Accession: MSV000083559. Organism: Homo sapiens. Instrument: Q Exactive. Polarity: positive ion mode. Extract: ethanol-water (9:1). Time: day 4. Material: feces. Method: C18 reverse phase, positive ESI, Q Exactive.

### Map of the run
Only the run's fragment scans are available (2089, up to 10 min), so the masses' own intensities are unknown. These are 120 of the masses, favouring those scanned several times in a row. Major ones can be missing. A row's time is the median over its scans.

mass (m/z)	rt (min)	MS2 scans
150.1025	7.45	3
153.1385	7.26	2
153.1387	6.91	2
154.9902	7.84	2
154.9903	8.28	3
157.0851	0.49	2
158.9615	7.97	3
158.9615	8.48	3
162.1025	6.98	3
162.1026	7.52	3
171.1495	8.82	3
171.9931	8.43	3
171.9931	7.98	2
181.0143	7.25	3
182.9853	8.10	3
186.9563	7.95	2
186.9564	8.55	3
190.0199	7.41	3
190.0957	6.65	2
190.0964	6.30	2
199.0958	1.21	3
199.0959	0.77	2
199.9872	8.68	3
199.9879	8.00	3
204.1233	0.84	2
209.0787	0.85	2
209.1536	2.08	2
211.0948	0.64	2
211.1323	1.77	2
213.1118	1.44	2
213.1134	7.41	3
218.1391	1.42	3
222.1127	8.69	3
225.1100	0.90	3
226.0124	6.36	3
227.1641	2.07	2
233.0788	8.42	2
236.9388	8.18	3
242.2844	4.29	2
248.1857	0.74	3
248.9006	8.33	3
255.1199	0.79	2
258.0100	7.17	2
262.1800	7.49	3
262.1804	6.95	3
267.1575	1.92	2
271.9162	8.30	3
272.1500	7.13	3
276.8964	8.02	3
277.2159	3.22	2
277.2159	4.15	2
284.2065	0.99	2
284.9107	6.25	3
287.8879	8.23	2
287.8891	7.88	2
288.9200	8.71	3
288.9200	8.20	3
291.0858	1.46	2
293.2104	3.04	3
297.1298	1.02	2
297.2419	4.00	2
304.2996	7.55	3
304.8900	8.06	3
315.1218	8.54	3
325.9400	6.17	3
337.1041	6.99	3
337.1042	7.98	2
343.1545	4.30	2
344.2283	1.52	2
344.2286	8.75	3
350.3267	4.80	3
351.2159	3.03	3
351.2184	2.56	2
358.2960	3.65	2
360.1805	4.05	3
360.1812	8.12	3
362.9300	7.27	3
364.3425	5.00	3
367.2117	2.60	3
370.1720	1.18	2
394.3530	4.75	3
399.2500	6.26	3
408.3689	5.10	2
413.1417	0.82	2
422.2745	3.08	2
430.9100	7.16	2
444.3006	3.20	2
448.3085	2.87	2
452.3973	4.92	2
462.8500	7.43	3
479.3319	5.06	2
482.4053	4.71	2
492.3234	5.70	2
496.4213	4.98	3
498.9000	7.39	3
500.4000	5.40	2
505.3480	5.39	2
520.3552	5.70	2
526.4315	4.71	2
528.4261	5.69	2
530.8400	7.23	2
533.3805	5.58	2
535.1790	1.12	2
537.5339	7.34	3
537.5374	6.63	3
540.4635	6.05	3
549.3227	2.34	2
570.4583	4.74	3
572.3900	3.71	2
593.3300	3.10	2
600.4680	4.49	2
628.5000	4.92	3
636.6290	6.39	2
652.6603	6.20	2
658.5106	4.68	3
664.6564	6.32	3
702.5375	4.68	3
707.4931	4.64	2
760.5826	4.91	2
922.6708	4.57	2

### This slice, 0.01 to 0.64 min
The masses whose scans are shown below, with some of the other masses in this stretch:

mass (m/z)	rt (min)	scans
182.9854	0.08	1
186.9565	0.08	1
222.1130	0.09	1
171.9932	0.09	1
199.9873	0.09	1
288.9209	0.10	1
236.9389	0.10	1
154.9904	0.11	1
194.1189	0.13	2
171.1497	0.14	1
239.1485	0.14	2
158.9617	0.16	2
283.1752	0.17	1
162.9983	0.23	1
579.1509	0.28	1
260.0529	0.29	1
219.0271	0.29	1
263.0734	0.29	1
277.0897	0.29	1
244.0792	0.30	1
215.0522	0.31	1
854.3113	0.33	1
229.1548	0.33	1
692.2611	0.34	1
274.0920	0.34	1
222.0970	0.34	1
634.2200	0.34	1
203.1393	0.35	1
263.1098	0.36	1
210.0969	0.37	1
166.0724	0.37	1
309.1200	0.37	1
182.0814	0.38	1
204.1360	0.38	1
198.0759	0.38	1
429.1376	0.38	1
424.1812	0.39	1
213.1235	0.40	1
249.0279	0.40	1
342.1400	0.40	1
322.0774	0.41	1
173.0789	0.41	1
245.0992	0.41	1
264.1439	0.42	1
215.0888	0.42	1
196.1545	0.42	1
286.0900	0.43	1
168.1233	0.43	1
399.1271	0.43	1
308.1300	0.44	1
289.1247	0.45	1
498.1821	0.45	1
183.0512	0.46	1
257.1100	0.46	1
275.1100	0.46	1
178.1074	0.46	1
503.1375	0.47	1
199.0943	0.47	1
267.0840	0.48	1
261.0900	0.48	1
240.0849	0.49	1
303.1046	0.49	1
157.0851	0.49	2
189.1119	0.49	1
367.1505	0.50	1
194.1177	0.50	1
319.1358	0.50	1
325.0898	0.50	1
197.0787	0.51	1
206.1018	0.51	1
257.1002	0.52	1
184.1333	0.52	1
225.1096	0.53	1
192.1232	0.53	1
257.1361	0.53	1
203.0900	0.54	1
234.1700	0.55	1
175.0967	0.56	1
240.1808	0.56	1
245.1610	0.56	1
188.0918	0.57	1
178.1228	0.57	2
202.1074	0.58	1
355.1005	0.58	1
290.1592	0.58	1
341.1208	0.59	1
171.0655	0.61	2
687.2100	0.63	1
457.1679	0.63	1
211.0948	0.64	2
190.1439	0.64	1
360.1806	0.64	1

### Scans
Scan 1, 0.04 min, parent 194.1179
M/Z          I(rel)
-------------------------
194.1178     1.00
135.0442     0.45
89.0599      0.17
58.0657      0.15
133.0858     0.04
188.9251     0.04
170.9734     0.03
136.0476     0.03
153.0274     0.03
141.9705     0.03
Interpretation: The ion is C11H16NO2+. Confidence 0.99.
Ranked candidates for C11H16NO2 [M]+: (4-carboxyphenyl)methyl-trimethylazanium, C[N+](C)(C)Cc1ccc(C(=O)O)cc1 0.15; C[N+](C)(C)CC(=O)c1ccc(O)cc1 (in silico) 0.07; none of these 0.78
Peaks: 58.0657: C3H8N+ (C8H8O2 lost); 135.0442: C8H7O2+ (C3H9N lost); 194.1178: C11H16NO2+ (precursor)

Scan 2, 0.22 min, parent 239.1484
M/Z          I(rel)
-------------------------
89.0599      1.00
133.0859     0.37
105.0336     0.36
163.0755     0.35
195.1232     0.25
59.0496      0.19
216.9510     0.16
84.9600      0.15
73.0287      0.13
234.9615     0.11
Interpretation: The ion is C10H23O6+. Confidence 1.00. Class: Organooxygen compounds. May be an in-source fragment.
Peaks: 59.0496: C3H7O+ (C7H16O5 lost); 73.0287: C3H5O2+; 89.0599: C4H9O2+ (C6H14O4 lost); 105.0336: C7H5O+; 133.0859: C6H13O3+ (C4H10O3 lost); 195.1232: C8H19O5+ (C2H4O lost)

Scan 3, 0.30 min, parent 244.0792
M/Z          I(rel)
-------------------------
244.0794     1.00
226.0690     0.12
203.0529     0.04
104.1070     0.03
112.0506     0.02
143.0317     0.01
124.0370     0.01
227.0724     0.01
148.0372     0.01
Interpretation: Likely formula C8H15NO6 ([M+Na]+, ion C8H15NNaO6+). Confidence 0.98. Class: Organooxygen compounds.
Ranked candidates for C8H15NO6 [M+Na]+: N-acetylglucosamine, CC(=O)NC1C(O)OC(CO)C(O)C1O 0.06; N#CCC(O)C(O)C(O)C(O)C(O)CO (in silico) 0.05; N-Acetyl-D-Mannosamine, CC(=O)NC(C=O)C(O)C(O)C(O)CO 0.04; 2-ethanimidoyl-6-(hydroxymethyl)oxane-2,3,4,5-tetrol, CC(=N)C1(O)OC(CO)C(O)C(O)C1O 0.03; none of these 0.82
Peaks: 104.1070: C5H14NO+ (C3HNaO5 lost); 124.0370: C4H7NNaO2+ (C4H8O4 lost); 143.0317: C4H8NaO4+ (C4H7NO2 lost); 203.0529: C6H12NaO6+ (C2H3N lost); 226.0690: C8H13NNaO5+ (H2O lost); 244.0794: C8H15NNaO6+ (precursor)

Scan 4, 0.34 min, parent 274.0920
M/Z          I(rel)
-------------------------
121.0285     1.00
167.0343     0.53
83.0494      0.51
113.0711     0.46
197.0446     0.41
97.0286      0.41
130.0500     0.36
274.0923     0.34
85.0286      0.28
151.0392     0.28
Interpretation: The ion is C11H16NO7+. Confidence 1.00.
Peaks: 83.0494: C5H7O+ (C6H9NO6 lost); 85.0286: C4H5O2+ (C7H11NO5 lost); 97.0286: C5H5O2+ (C6H11NO5 lost); 121.0285: C7H5O2+ (C4H11NO5 lost); 130.0500: C5H8NO3+ (C6H8O4 lost); 151.0392: C8H7O3+ (C3H9NO4 lost); 167.0343: C8H7O4+ (C3H9NO3 lost); 197.0446: C9H9O5+ (C2H7NO2 lost); 274.0923: C11H16NO7+ (precursor)

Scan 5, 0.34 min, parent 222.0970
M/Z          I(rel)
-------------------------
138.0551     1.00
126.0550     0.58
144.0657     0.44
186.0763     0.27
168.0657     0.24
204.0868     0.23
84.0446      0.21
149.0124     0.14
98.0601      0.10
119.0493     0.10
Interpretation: Comes out with scan 3, and the two masses fit one molecule, C8H15NO6, as [M+Na]+ there and [M+H]+ here. N-acetylglucosamine, C8H15NO6, [M+H]+, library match (level 2). SMILES CC(=O)NC1C(O)OC(CO)C(O)C1O The spectrum does not separate it from N-Acetyl-D-Mannosamine (CC(=O)NC(C=O)C(O)C(O)C(O)CO). Class: Organic oxygen compounds > Organooxygen compounds.
Peaks: 84.0446: C4H6NO+ (C4H10O5 lost); 98.0601: C5H8NO+ (C3H8O5 lost); 126.0550: C6H8NO2+; 138.0551: C7H8NO2+; 144.0657: C6H10NO3+ (C2H6O3 lost); 168.0657: C8H10NO3+ (3 H2O lost); 186.0763: C8H12NO4+ (2 H2O lost); 204.0868: C8H14NO5+ (H2O lost)

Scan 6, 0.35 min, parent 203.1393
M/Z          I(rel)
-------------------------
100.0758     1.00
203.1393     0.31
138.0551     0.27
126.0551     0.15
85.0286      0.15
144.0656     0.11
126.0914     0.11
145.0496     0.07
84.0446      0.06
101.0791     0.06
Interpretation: The ion is C9H19N2O3+. Confidence 0.98.
Peaks: 84.0446: C4H6NO+ (C5H13NO2 lost); 85.0286: C4H5O2+ (C5H14N2O lost); 100.0758: C5H10NO+ (C4H9NO2 lost); 126.0551: C6H8NO2+; 126.0914: C7H12NO+ (C2H7NO2 lost); 144.0656: C6H10NO3+ (C3H9N lost); 203.1393: C9H19N2O3+ (precursor)

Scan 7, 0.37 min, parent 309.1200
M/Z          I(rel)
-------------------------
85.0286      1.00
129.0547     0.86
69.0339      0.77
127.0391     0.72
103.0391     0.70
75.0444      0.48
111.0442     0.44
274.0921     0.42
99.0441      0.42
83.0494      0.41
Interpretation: The ion is C12H21O9+. Confidence 0.98.
Peaks: 69.0339: C4H5O+; 75.0444: C3H7O2+; 83.0494: C5H7O+; 85.0286: C4H5O2+; 99.0441: C5H7O2+; 103.0391: C4H7O3+; 111.0442: C6H7O2+ (C6H14O7 lost); 127.0391: C6H7O3+ (C6H14O6 lost); 129.0547: C6H9O3+ (C6H12O6 lost)

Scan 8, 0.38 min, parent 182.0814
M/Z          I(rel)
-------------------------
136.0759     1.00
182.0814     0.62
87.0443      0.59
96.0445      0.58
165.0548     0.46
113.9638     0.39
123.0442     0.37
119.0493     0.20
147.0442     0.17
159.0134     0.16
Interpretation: The ion is C9H12NO3+. Confidence 1.00.
Peaks: 87.0443: C4H7O2+ (C5H5NO lost); 96.0445: C5H6NO+ (C4H6O2 lost); 119.0493: C8H7O+ (CH5NO2 lost); 123.0442: C7H7O2+ (C2H5NO lost); 136.0759: C8H10NO+ (CH2O2 lost); 147.0442: C9H7O2+ (H2O + NH3 lost); 165.0548: C9H9O3+ (NH3 lost); 182.0814: C9H12NO3+ (precursor)

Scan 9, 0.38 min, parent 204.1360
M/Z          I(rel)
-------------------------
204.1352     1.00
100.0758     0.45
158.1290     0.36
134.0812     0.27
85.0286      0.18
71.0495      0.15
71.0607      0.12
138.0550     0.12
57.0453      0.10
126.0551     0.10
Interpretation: The ion is C8H18N3O3+. Confidence 0.95.
Peaks: 57.0453: C2H5N2+ (C6H13NO3 lost); 71.0495: C4H7O+ (C4H11N3O2 lost); 71.0607: C3H7N2+ (C5H11NO3 lost); 85.0286: C4H5O2+ (C4H13N3O lost); 100.0758: C5H10NO+ (C3H8N2O2 lost); 126.0551: C6H8NO2+; 134.0812: C5H12NO3+ (C3H6N2 lost); 158.1290: C7H16N3O+ (CH2O2 lost); 204.1352: C8H18N3O3+ (precursor)

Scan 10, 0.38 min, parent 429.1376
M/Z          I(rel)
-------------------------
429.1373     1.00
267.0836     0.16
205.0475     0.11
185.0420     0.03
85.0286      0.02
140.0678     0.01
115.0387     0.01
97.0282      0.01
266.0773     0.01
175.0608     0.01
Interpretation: [M+Na]+ of C17H26O11; a weak lead is COc1cc(C(O)C(O)CO)cc(OC)c1OC1OC(CO)C(O)C(O)C1O or something close to it. Confidence 0.68. Class: Organooxygen compounds.
Peaks: 85.0286: C4H5O2+; 97.0282: C5H5O2+; 115.0387: C5H7O3+; 175.0608: C7H11O5+; 185.0420: C6H10NaO5+; 205.0475: C9H10NaO4+; 267.0836: C11H16NaO6+ (C6H10O5 lost); 429.1373: C17H26NaO11+ (precursor)

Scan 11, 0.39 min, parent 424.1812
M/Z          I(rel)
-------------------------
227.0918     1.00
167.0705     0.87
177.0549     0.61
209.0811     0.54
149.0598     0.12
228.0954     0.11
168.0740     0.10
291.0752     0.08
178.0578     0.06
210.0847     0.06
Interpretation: Appears at about the same time as scan 10, and the two masses fit one molecule, C17H26O11, as [M+Na]+ there and [M+NH4]+ here. The ion is then C17H30NO11+.
Ranked candidates for C17H26O11 [M+NH4]+: COc1cc(C(O)C(O)CO)cc(OC)c1OC1OC(CO)C(O)C(O)C1O 0.15; COc1cc(C(O)C(CO)OC2OC(CO)C(O)C(O)C2O)cc(OC)c1O 0.13; COc1cc(C(OC2OC(CO)C(O)C(O)C2O)C(O)CO)cc(OC)c1O 0.12; COc1cc(C(O)C(O)COC2OC(CO)C(O)C(O)C2O)cc(OC)c1O 0.03; none of these 0.57
Peaks: 149.0598: C9H9O2+; 167.0705: C9H11O3+; 177.0549: C10H9O3+; 209.0811: C11H13O4+; 227.0918: C11H15O5+ (C6H15NO6 lost)

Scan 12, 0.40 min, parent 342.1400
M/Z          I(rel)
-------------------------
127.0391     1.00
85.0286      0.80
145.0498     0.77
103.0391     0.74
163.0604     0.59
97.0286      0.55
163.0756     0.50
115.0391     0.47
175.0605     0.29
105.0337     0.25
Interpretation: The ion is C12H24NO10+. Confidence 0.99.
Peaks: 85.0286: C4H5O2+; 97.0286: C5H5O2+; 103.0391: C4H7O3+; 105.0337: C7H5O+; 115.0391: C5H7O3+; 127.0391: C6H7O3+; 145.0498: C6H9O4+ (C6H15NO6 lost); 163.0604: C6H11O5+ (C6H13NO5 lost); 163.0756: C10H11O2+; 175.0605: C7H11O5+ (C5H13NO5 lost)

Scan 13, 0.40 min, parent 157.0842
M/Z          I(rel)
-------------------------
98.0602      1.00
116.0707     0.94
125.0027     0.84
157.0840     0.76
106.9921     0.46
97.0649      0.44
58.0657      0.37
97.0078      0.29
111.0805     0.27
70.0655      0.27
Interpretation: By mass alone: 116.0707 C5H10NO2+. No formula scored well. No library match.

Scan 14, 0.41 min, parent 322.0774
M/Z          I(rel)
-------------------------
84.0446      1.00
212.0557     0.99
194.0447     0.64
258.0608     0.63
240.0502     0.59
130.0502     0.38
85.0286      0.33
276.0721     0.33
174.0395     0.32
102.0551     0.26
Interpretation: Likely formula C11H15NO10 ([M+H]+, ion C11H16NO10+). Confidence 0.94. Class: Carboxylic acids and derivatives.
Ranked candidates for C11H15NO10 [M+H]+: O=C(O)CCC(NC(=O)CC(O)(CC(=O)O)C(=O)O)C(=O)O 0.37; O=C(O)CCC(NC(=O)C(O)(CC(=O)O)CC(=O)O)C(=O)O 0.11; NC(CCC(=O)O)C(=O)OC(CC(=O)O)(CC(=O)O)C(=O)O 0.06; none of these 0.46
Peaks: 84.0446: C4H6NO+; 85.0286: C4H5O2+; 102.0551: C4H8NO2+; 130.0502: C5H8NO3+ (C6H8O7 lost); 174.0395: C6H8NO5+ (C5H8O5 lost); 194.0447: C9H8NO4+; 212.0557: C9H10NO5+ (C2H6O5 lost); 240.0502: C10H10NO6+; 258.0608: C10H12NO7+ (CH2O2 + H2O lost); 276.0721: C10H14NO8+ (CH2O2 lost)

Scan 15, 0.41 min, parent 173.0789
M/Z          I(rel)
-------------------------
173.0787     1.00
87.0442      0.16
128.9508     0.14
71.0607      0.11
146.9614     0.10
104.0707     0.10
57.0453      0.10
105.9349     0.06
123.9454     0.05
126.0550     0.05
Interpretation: The ion at 87.0442 would be the monomer if this is a proton-bound dimer. By mass alone: 104.0707 C4H10NO2+, 71.0607 C3H7N2+, 57.0453 C2H5N2+. No formula scored well. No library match.

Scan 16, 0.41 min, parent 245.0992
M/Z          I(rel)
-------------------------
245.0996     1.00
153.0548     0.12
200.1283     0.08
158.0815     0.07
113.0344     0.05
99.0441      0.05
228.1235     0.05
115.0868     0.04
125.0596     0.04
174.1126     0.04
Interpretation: By mass alone: 115.0868 C5H11N2O+, 113.0344 C4H5N2O2+. No formula scored well. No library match.

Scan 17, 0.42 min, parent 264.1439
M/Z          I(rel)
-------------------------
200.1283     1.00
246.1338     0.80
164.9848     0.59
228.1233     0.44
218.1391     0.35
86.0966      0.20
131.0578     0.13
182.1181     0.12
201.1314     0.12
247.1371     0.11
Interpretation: Likely formula C11H21NO6 ([M+H]+, ion C11H22NO6+). Confidence 0.94. Class: Carboxylic acids and derivatives.
Ranked candidates for C11H21NO6 [M+H]+: CC(C)CC(NCC(=O)C(O)C(O)CO)C(=O)O 0.19; CC(C)CC(NCC1(O)OCC(O)C1O)C(=O)O (in silico) 0.06; none of these 0.75
Peaks: 86.0966: C5H12N+ (C6H10O6 lost); 182.1181: C10H16NO2+; 200.1283: C10H18NO3+ (CH2O2 + H2O lost); 218.1391: C10H20NO4+ (CH2O2 lost); 228.1233: C11H18NO4+ (2 H2O lost); 246.1338: C11H20NO5+ (H2O lost)

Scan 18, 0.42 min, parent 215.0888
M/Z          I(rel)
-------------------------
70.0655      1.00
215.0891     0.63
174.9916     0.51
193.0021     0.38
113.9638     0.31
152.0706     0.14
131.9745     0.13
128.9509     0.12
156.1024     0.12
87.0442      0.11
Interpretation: By mass alone: 87.0442 C4H7O2+, 70.0655 C4H8N+. Often a marker: 70.0655 (proline immonium); isomers are possible. No formula scored well. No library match.

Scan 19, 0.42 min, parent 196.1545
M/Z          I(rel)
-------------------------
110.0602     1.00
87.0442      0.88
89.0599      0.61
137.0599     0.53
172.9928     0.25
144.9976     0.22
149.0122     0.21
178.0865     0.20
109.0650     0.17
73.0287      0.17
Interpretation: Tentative composition C8H22NO4+.

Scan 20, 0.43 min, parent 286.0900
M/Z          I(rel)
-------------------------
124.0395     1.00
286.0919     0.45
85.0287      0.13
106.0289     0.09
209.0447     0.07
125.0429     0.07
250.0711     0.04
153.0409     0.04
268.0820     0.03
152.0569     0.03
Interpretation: Likely formula C12H15NO7 ([M+H]+, ion C12H16NO7+). Confidence 0.74.
Peaks: 85.0287: C4H5O2+; 106.0289: C6H4NO+ (C6H12O6 lost); 124.0395: C6H6NO2+ (C6H10O5 lost); 209.0447: C10H9O5+ (C2H7NO2 lost); 250.0711: C12H12NO5+ (2 H2O lost); 286.0919: C12H16NO7+ (precursor)

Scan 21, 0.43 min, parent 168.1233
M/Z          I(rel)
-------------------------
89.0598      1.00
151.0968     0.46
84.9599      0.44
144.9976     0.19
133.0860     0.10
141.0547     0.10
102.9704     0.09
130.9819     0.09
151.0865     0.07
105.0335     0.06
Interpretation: Tentatively Triethylene glycol, OCCOCCOCCO (C6H14O4, [M+NH4]+). Confidence 0.69.
Ranked candidates for C6H14O4 [M+NH4]+: Triethylene glycol, OCCOCCOCCO 0.69; none of these 0.31
Peaks: 89.0598: C4H9O2+; 133.0860: C6H13O3+ (H2O + NH3 lost); 151.0968: C6H15O4+ (NH3 lost)

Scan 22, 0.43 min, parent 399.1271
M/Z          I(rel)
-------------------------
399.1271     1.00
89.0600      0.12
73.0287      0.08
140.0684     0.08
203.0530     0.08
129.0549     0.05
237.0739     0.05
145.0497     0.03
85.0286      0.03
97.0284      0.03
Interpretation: Likely formula C16H24O10 ([M+Na]+, ion C16H24NaO10+). This scan alone may not settle the call. Confidence 0.73.
Ranked candidates for C16H24O10 [M+Na]+: 6-O-methylcatalpol, COC1C2C=COC(OC3OC(CO)C(O)C(O)C3O)C2C2(CO)OC12 0.07; COC(=O)C1=COC(OC2OC(CO)C(O)C(O)C2O)C2C(O)CCC12 0.06; loganic acid, CC1C(O)CC2C(C(=O)O)=COC(OC3OC(CO)C(O)C(O)C3O)C21 0.06; COC(=O)C1=COC(OC2OC(CO)C(O)C(O)C2O)C2CCC(O)C12 (in silico) 0.04; none of these 0.77
Peaks: 73.0287: C3H5O2+; 85.0286: C4H5O2+; 89.0600: C4H9O2+; 97.0284: C5H5O2+; 129.0549: C6H9O3+; 145.0497: C6H9O4+; 203.0530: C6H12NaO6+ (C10H12O4 lost); 237.0739: C10H14NaO5+ (C6H10O5 lost); 399.1271: C16H24NaO10+ (precursor)

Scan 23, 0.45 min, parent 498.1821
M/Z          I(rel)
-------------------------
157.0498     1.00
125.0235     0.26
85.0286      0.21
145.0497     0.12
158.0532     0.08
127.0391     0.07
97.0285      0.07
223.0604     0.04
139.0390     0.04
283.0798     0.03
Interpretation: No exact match. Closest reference: Orcinol gentiobioside, Cc1cc(O)cc(OC2OC(COC3OC(CO)C(O)C(O)C3O)C(O)C(O)C2O)c1 ([M+NH4]+ 466.1919), shifted by +31.9898 (+O2). Formula C19H28O14, [M+NH4]+. The link is tentative.
Peaks: 85.0286: C4H5O2+; 97.0285: C5H5O2+; 127.0391: C6H7O3+; 139.0390: C7H7O3+; 145.0497: C6H9O4+; 157.0498: C7H9O4+; 223.0604: C11H11O5+

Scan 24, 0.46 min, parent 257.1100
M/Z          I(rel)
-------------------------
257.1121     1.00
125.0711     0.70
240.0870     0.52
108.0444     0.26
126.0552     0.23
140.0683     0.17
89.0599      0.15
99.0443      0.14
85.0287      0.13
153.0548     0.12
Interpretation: By mass alone: 89.0599 C4H9O2+, 85.0287 C4H5O2+. Often a marker: 89.0599 (polyethylene glycol unit); isomers are possible. No formula scored well. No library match.

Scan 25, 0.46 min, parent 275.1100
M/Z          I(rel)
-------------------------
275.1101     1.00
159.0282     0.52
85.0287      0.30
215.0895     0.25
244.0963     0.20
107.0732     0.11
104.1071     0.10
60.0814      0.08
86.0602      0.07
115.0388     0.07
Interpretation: The ion is C10H20NaO7+. This scan alone may not settle the call.

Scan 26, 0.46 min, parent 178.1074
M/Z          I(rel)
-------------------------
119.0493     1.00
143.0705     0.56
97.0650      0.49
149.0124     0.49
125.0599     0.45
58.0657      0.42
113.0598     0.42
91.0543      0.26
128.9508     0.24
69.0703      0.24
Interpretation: The ion is C7H16NO4+. Confidence 1.00.
Peaks: 69.0703: C5H9+ (C2H7NO4 lost); 97.0650: C6H9O+; 113.0598: C6H9O2+; 125.0599: C7H9O2+ (2 H2O + NH3 lost); 143.0705: C7H11O3+ (H2O + NH3 lost)

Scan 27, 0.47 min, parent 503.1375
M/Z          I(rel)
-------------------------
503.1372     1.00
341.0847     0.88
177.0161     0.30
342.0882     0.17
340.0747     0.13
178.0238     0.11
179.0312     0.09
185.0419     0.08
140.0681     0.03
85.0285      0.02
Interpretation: Comes out with scan 23, and together they fit one molecule, C19H28O14, as [M+NH4]+ there and [M+Na]+ here. That would make the ion C19H28NaO14+.
Ranked candidates for C19H28O14 [M+Na]+: COc1cc(O)cc(OC2OC(CO)C(O)C(O)C2O)c1OC1OC(CO)C(O)C(O)C1O (in silico) 0.11; COc1c(OC2OC(CO)C(O)C(O)C2O)ccc(OC2OC(CO)C(O)C(O)C2O)c1O (in silico) 0.04; COc1cc(OC2OC(CO)C(O)C(O)C2O)cc(O)c1OC1OC(CO)C(O)C(O)C1O (in silico) 0.04; none of these 0.81
Peaks: 177.0161: C7H6NaO4+; 178.0238: C7H7NaO4+•; 179.0312: C7H8NaO4+; 185.0419: C6H10NaO5+; 340.0747: C13H17NaO9+•; 341.0847: C13H18NaO9+ (C6H10O5 lost); 503.1372: C19H28NaO14+ (precursor)

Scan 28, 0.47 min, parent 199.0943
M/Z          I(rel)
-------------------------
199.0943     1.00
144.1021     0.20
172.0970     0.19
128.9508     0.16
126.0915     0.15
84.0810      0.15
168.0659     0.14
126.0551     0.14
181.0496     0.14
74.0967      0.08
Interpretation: No formula scored well. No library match.

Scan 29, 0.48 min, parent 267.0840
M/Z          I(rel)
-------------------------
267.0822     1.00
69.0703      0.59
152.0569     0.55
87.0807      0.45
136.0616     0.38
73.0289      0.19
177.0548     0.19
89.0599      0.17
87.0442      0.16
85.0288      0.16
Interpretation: Tentative composition C11H16NaO6+. This scan alone may not settle the call. Confidence 0.74.
Peaks: 69.0703: C5H9+ (C6H7NaO6 lost); 73.0289: C3H5O2+ (C8H11NaO4 lost); 85.0288: C4H5O2+ (C7H11NaO4 lost); 87.0442: C4H7O2+ (C7H9NaO4 lost); 87.0807: C5H11O+ (C6H5NaO5 lost); 89.0599: C4H9O2+ (C7H7NaO4 lost); 177.0548: C10H9O3+; 267.0822: C11H16NaO6+ (precursor)

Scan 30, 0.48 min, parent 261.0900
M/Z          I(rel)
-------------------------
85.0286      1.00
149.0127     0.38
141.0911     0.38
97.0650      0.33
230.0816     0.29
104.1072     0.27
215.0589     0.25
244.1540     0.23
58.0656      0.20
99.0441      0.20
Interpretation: By mass alone: 104.1072 C5H14NO+, 85.0286 C4H5O2+, 58.0656 C3H8N+. Often a marker: 104.1072 (choline); isomers are possible. No formula scored well. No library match.

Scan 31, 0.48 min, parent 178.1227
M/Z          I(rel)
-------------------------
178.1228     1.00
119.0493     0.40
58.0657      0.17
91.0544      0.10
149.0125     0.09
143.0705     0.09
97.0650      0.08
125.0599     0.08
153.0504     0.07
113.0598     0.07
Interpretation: [M]+ of C11H16NO; a weak lead is trimethyl(phenacyl)azanium, C[N+](C)(C)CC(=O)c1ccccc1 or something close to it. Confidence 0.50.
Ranked candidates for C11H16NO [M]+: trimethyl(phenacyl)azanium, C[N+](C)(C)CC(=O)c1ccccc1 0.48; none of these 0.52
Peaks: 58.0657: C3H8N+ (C8H8O lost); 91.0544: C7H7+ (C4H9NO lost); 97.0650: C6H9O+ (C5H7N lost); 119.0493: C8H7O+ (C3H9N lost); 178.1228: C11H16NO+ (precursor)

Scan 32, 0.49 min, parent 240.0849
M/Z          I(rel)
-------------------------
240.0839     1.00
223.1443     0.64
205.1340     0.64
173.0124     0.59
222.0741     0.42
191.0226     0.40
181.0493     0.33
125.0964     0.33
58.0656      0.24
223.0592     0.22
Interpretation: Neutral losses: NH3 to 223.0592, H2O to 222.0741. By mass alone: 58.0656 C3H8N+. No formula scored well. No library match.

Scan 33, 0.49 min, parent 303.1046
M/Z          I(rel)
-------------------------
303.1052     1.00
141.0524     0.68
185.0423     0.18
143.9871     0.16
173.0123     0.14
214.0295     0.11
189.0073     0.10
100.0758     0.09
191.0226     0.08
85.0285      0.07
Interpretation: Neutral losses: C6H10O5 to 141.0524. By mass alone: 85.0285 C4H5O2+. No formula scored well. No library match.

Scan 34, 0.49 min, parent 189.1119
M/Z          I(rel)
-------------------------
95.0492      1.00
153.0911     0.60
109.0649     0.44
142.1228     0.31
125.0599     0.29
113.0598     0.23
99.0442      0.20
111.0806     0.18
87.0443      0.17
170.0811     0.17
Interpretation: Likely formula C9H16O4 ([M+H]+, ion C9H17O4+). Confidence 0.80.
Peaks: 87.0443: C4H7O2+ (C5H10O2 lost); 95.0492: C6H7O+; 99.0442: C5H7O2+ (C4H10O2 lost); 109.0649: C7H9O+; 111.0806: C7H11O+ (C2H6O3 lost); 113.0598: C6H9O2+ (C3H8O2 lost); 125.0599: C7H9O2+; 153.0911: C9H13O2+ (2 H2O lost)

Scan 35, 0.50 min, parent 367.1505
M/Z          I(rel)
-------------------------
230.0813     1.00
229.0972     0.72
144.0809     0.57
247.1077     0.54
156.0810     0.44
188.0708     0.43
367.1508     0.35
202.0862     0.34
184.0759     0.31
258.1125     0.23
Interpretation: Candidate ion formulas, none certain: C17H23N2O7+ 0.93. The first would be C17H22N2O7 as [M+H]+. Under C17H23N2O7+: assigned ions: 258.1125 C15H16NO3+, 247.1077 C13H15N2O3+, 230.0813 C13H12NO3+, 229.0972 C13H13N2O2+, 202.0862 C12H12NO2+, 188.0708 C11H10NO2+, 184.0759 C12H10NO+, 156.0810 C11H10N+, 144.0809 C10H10N+. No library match.

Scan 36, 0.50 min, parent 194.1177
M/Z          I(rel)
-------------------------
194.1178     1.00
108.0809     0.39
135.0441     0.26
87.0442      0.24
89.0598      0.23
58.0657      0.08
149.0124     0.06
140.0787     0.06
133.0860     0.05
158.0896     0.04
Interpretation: The ion is C11H16NO2+. Confidence 0.99.
Peaks: 58.0657: C3H8N+ (C8H8O2 lost); 87.0442: C4H7O2+ (C7H9N lost); 108.0809: C7H10N+ (C4H6O2 lost); 135.0441: C8H7O2+ (C3H9N lost); 194.1178: C11H16NO2+ (precursor)

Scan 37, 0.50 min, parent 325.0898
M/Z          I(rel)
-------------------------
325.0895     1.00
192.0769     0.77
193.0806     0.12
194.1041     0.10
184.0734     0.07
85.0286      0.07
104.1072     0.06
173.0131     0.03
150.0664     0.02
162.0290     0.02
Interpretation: Tentative composition C13H18NaO8+. Confidence 0.85.
Peaks: 85.0286: C4H5O2+; 325.0895: C13H18NaO8+ (precursor)

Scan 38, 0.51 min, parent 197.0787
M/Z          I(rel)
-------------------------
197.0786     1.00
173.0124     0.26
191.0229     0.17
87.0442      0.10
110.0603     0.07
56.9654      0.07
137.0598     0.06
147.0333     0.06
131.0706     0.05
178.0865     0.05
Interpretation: Tentative composition C8H14NaO4+. This scan alone may not settle the call.

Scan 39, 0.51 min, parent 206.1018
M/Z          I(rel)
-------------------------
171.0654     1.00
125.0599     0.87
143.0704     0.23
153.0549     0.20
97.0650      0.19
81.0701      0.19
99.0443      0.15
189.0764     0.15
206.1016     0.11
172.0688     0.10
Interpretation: Likely formula C8H12O5 ([M+NH4]+, ion C8H16NO5+). Confidence 0.98.
Peaks: 81.0701: C6H9+ (C2H7NO5 lost); 97.0650: C6H9O+ (C2H7NO4 lost); 99.0443: C5H7O2+ (C3H9NO3 lost); 125.0599: C7H9O2+; 143.0704: C7H11O3+ (CH5NO2 lost); 153.0549: C8H9O3+ (2 H2O + NH3 lost); 171.0654: C8H11O4+ (H2O + NH3 lost); 189.0764: C8H13O5+ (NH3 lost); 206.1016: C8H16NO5+ (precursor)

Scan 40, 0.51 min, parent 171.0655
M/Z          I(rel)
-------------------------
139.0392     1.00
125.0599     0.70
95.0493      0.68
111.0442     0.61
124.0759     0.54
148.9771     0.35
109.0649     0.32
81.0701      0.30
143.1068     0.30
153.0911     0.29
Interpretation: Likely formula C8H10O4 ([M+H]+, ion C8H11O4+). Confidence 0.94.
Peaks: 81.0701: C6H9+ (C2H2O4 lost); 95.0493: C6H7O+ (C2H4O3 lost); 109.0649: C7H9O+ (CH2O3 lost); 111.0442: C6H7O2+ (C2H4O2 lost); 125.0599: C7H9O2+ (CH2O2 lost); 139.0392: C7H7O3+ (CH4O lost)

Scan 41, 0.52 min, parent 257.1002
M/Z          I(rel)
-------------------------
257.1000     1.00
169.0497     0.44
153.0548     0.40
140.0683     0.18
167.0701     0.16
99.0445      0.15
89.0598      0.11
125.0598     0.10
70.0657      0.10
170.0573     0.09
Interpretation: By mass alone: 99.0445 C5H7O2+, 89.0598 C4H9O2+, 70.0657 C4H8N+. Often a marker: 89.0598 (polyethylene glycol unit), 70.0657 (proline immonium); isomers are possible. No formula scored well. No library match.

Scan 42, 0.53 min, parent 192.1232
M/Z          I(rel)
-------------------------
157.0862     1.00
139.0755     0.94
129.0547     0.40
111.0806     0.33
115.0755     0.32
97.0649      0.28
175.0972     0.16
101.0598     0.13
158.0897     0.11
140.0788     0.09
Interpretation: The ion is C8H18NO4+. Confidence 1.00.
Peaks: 97.0649: C6H9O+; 101.0598: C5H9O2+ (C3H9NO2 lost); 111.0806: C7H11O+; 115.0755: C6H11O2+ (C2H7NO2 lost); 129.0547: C6H9O3+; 139.0755: C8H11O2+ (2 H2O + NH3 lost); 157.0862: C8H13O3+ (H2O + NH3 lost); 175.0972: C8H15O4+ (NH3 lost)

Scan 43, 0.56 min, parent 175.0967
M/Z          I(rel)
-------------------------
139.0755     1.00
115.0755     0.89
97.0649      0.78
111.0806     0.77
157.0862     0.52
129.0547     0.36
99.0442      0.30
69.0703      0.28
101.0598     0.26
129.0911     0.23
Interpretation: The ion is C8H15O4+. Confidence 1.00.
Peaks: 69.0703: C5H9+ (C3H6O4 lost); 97.0649: C6H9O+ (C2H6O3 lost); 99.0442: C5H7O2+ (C3H8O2 lost); 101.0598: C5H9O2+ (C3H6O2 lost); 111.0806: C7H11O+ (CH2O2 + H2O lost); 115.0755: C6H11O2+ (C2H4O2 lost); 129.0547: C6H9O3+ (C2H6O lost); 129.0911: C7H13O2+ (CH2O2 lost); 139.0755: C8H11O2+ (2 H2O lost); 157.0862: C8H13O3+ (H2O lost)

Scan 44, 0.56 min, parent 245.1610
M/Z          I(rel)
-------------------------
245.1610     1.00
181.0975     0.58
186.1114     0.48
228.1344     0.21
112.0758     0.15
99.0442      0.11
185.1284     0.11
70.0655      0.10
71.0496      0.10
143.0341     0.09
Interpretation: Likely formula C10H20N4O3 ([M+H]+, ion C10H21N4O3+). Confidence 0.87. Class: Carboxylic acids and derivatives.
Ranked candidates for C10H20N4O3 [M+H]+: CCOC(=O)C(CCCN=C(N)N)NC(C)=O 0.15; none of these 0.85
Peaks: 70.0655: C4H8N+ (C6H13N3O3 lost); 71.0496: C4H7O+ (C6H14N4O2 lost); 99.0442: C5H7O2+ (C5H14N4O lost); 112.0758: C6H10NO+ (C4H11N3O2 lost); 181.0975: C9H13N2O2+; 185.1284: C9H17N2O2+ (CH4N2O lost); 228.1344: C10H18N3O3+ (NH3 lost); 245.1610: C10H21N4O3+ (precursor)

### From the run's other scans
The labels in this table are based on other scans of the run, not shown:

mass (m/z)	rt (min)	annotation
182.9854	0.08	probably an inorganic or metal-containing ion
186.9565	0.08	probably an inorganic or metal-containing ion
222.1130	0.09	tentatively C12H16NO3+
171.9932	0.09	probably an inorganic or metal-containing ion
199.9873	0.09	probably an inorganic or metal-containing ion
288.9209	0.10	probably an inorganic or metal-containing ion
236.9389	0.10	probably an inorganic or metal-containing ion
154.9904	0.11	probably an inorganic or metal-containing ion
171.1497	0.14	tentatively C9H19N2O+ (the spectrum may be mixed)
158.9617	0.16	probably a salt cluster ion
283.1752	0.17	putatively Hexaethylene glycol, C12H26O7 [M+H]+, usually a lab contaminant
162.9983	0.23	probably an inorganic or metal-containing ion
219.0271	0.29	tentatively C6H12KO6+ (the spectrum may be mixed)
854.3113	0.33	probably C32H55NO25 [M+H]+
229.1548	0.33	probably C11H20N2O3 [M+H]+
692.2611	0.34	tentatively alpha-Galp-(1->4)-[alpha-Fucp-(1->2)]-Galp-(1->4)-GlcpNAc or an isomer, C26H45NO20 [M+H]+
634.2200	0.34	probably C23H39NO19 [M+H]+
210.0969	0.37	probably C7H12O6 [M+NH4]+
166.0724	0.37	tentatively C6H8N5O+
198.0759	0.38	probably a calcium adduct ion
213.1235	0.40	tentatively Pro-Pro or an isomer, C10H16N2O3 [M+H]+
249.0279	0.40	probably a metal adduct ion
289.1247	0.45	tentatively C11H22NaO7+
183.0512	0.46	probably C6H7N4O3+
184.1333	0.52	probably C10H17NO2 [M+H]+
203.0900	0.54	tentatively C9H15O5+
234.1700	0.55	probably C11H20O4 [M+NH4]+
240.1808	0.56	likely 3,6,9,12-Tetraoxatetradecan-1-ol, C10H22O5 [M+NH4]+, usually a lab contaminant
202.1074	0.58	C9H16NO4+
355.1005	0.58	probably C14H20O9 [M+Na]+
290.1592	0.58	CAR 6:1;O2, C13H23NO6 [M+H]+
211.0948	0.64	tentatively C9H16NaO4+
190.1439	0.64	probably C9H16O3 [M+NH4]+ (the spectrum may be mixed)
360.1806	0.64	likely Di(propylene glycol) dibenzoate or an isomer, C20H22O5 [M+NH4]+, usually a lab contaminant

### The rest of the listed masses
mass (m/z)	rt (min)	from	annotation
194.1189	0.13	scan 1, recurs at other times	C11H16NO2+ (perhaps background, or a peak's tail)
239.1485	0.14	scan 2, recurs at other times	C10H23O6+ (perhaps background, or a peak's tail)
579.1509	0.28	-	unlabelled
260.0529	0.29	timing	probably [M+K]+ of the molecule that gives 222.0970 (putatively N-acetylglucosamine or an isomer)
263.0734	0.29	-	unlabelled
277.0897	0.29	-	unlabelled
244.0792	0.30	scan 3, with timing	probably [M+Na]+ of the molecule that gives 222.0970 (putatively N-acetylglucosamine or an isomer)
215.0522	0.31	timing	probably [M+Na]+ of the molecule that gives 210.0969 (C7H12O6)
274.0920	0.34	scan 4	C11H16NO7+
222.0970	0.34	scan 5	putatively N-acetylglucosamine or an isomer, C8H15NO6 [M+H]+
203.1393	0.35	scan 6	C9H19N2O3+
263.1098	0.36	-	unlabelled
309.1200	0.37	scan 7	C12H21O9+
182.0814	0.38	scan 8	C9H12NO3+
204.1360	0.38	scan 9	C8H18N3O3+
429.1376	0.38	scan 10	tentatively COc1cc(C(O)C(O)CO)cc(OC)c1OC1OC(CO)C(O)C(O)C1O or an isomer, C17H26O11 [M+Na]+
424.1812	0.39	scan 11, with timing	probably [M+NH4]+ of the molecule that gives 429.1376 (C17H26O11)
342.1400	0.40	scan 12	C12H24NO10+
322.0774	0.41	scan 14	probably C11H15NO10 [M+H]+
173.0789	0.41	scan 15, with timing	probably [M+Na]+ of the molecule that gives 168.1233 (tentatively Triethylene glycol), usually a lab contaminant
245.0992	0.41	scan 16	unlabelled
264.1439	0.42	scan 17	probably C11H21NO6 [M+H]+
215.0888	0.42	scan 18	unlabelled
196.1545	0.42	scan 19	tentatively C8H22NO4+
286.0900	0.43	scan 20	probably C12H15NO7 [M+H]+
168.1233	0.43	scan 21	tentatively Triethylene glycol, C6H14O4 [M+NH4]+, usually a lab contaminant
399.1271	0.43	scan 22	probably C16H24O10 [M+Na]+
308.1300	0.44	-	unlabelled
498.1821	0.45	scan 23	probably C19H28O14 [M+NH4]+
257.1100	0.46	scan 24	unlabelled
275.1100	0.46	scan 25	probably C10H20NaO7+
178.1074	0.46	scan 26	C7H16NO4+
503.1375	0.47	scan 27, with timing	probably [M+Na]+ of the molecule that gives 498.1821 (C19H28O14)
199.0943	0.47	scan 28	unlabelled
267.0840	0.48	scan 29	tentatively C11H16NaO6+
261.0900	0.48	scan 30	unlabelled
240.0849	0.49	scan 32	unlabelled
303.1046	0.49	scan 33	unlabelled
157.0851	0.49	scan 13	unlabelled
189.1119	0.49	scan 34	probably C9H16O4 [M+H]+
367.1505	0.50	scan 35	unlabelled
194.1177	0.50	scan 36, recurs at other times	C11H16NO2+ (perhaps background, or a peak's tail)
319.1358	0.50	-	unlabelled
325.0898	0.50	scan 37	tentatively C13H18NaO8+
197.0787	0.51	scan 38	tentatively C8H14NaO4+
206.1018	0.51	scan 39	probably C8H12O5 [M+NH4]+
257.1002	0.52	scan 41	unlabelled
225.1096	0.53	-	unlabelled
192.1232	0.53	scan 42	C8H18NO4+
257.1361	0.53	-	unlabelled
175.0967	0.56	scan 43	C8H15O4+
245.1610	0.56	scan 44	probably C10H20N4O3 [M+H]+
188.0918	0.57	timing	probably [M+NH4]+ of the molecule that gives 171.0655 (C8H10O4)
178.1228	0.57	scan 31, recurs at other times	tentatively trimethyl(phenacyl)azanium or an isomer, C11H16NO [M]+ (perhaps background, or a peak's tail)
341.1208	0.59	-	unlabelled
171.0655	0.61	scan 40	probably C8H10O4 [M+H]+
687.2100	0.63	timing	probably [2M+Na]+ of the molecule that gives 355.1005 (C14H20O9)
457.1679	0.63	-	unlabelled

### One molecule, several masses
- At 0.34 min, 3 masses probably come from one molecule, putatively N-acetylglucosamine or an isomer (C8H15NO6): 222.0970 [M+H]+, 244.0792 [M+Na]+ and 260.0529 [M+K]+.
- At 0.37 min, 2 masses probably come from one molecule, C7H12O6: 210.0969 [M+NH4]+ and 215.0522 [M+Na]+.
- At 0.38 min, 2 masses probably come from one molecule, tentatively COc1cc(C(O)C(O)CO)cc(OC)c1OC1OC(CO)C(O)C(O)C1O or an isomer (C17H26O11): 429.1376 [M+Na]+ and 424.1812 [M+NH4]+.
- At 0.43 min, 2 masses probably come from one molecule, tentatively Triethylene glycol (C6H14O4), usually a lab contaminant: 168.1233 [M+NH4]+ and 173.0789 [M+Na]+.
- At 0.45 min, 2 masses probably come from one molecule, C19H28O14: 498.1821 [M+NH4]+ and 503.1375 [M+Na]+.
- At 0.58 min, 2 masses probably come from one molecule, C14H20O9: 355.1005 [M+Na]+ and 687.2100 [2M+Na]+.
- At 0.61 min, 2 masses probably come from one molecule, C8H10O4: 171.0655 [M+H]+ and 188.0918 [M+NH4]+.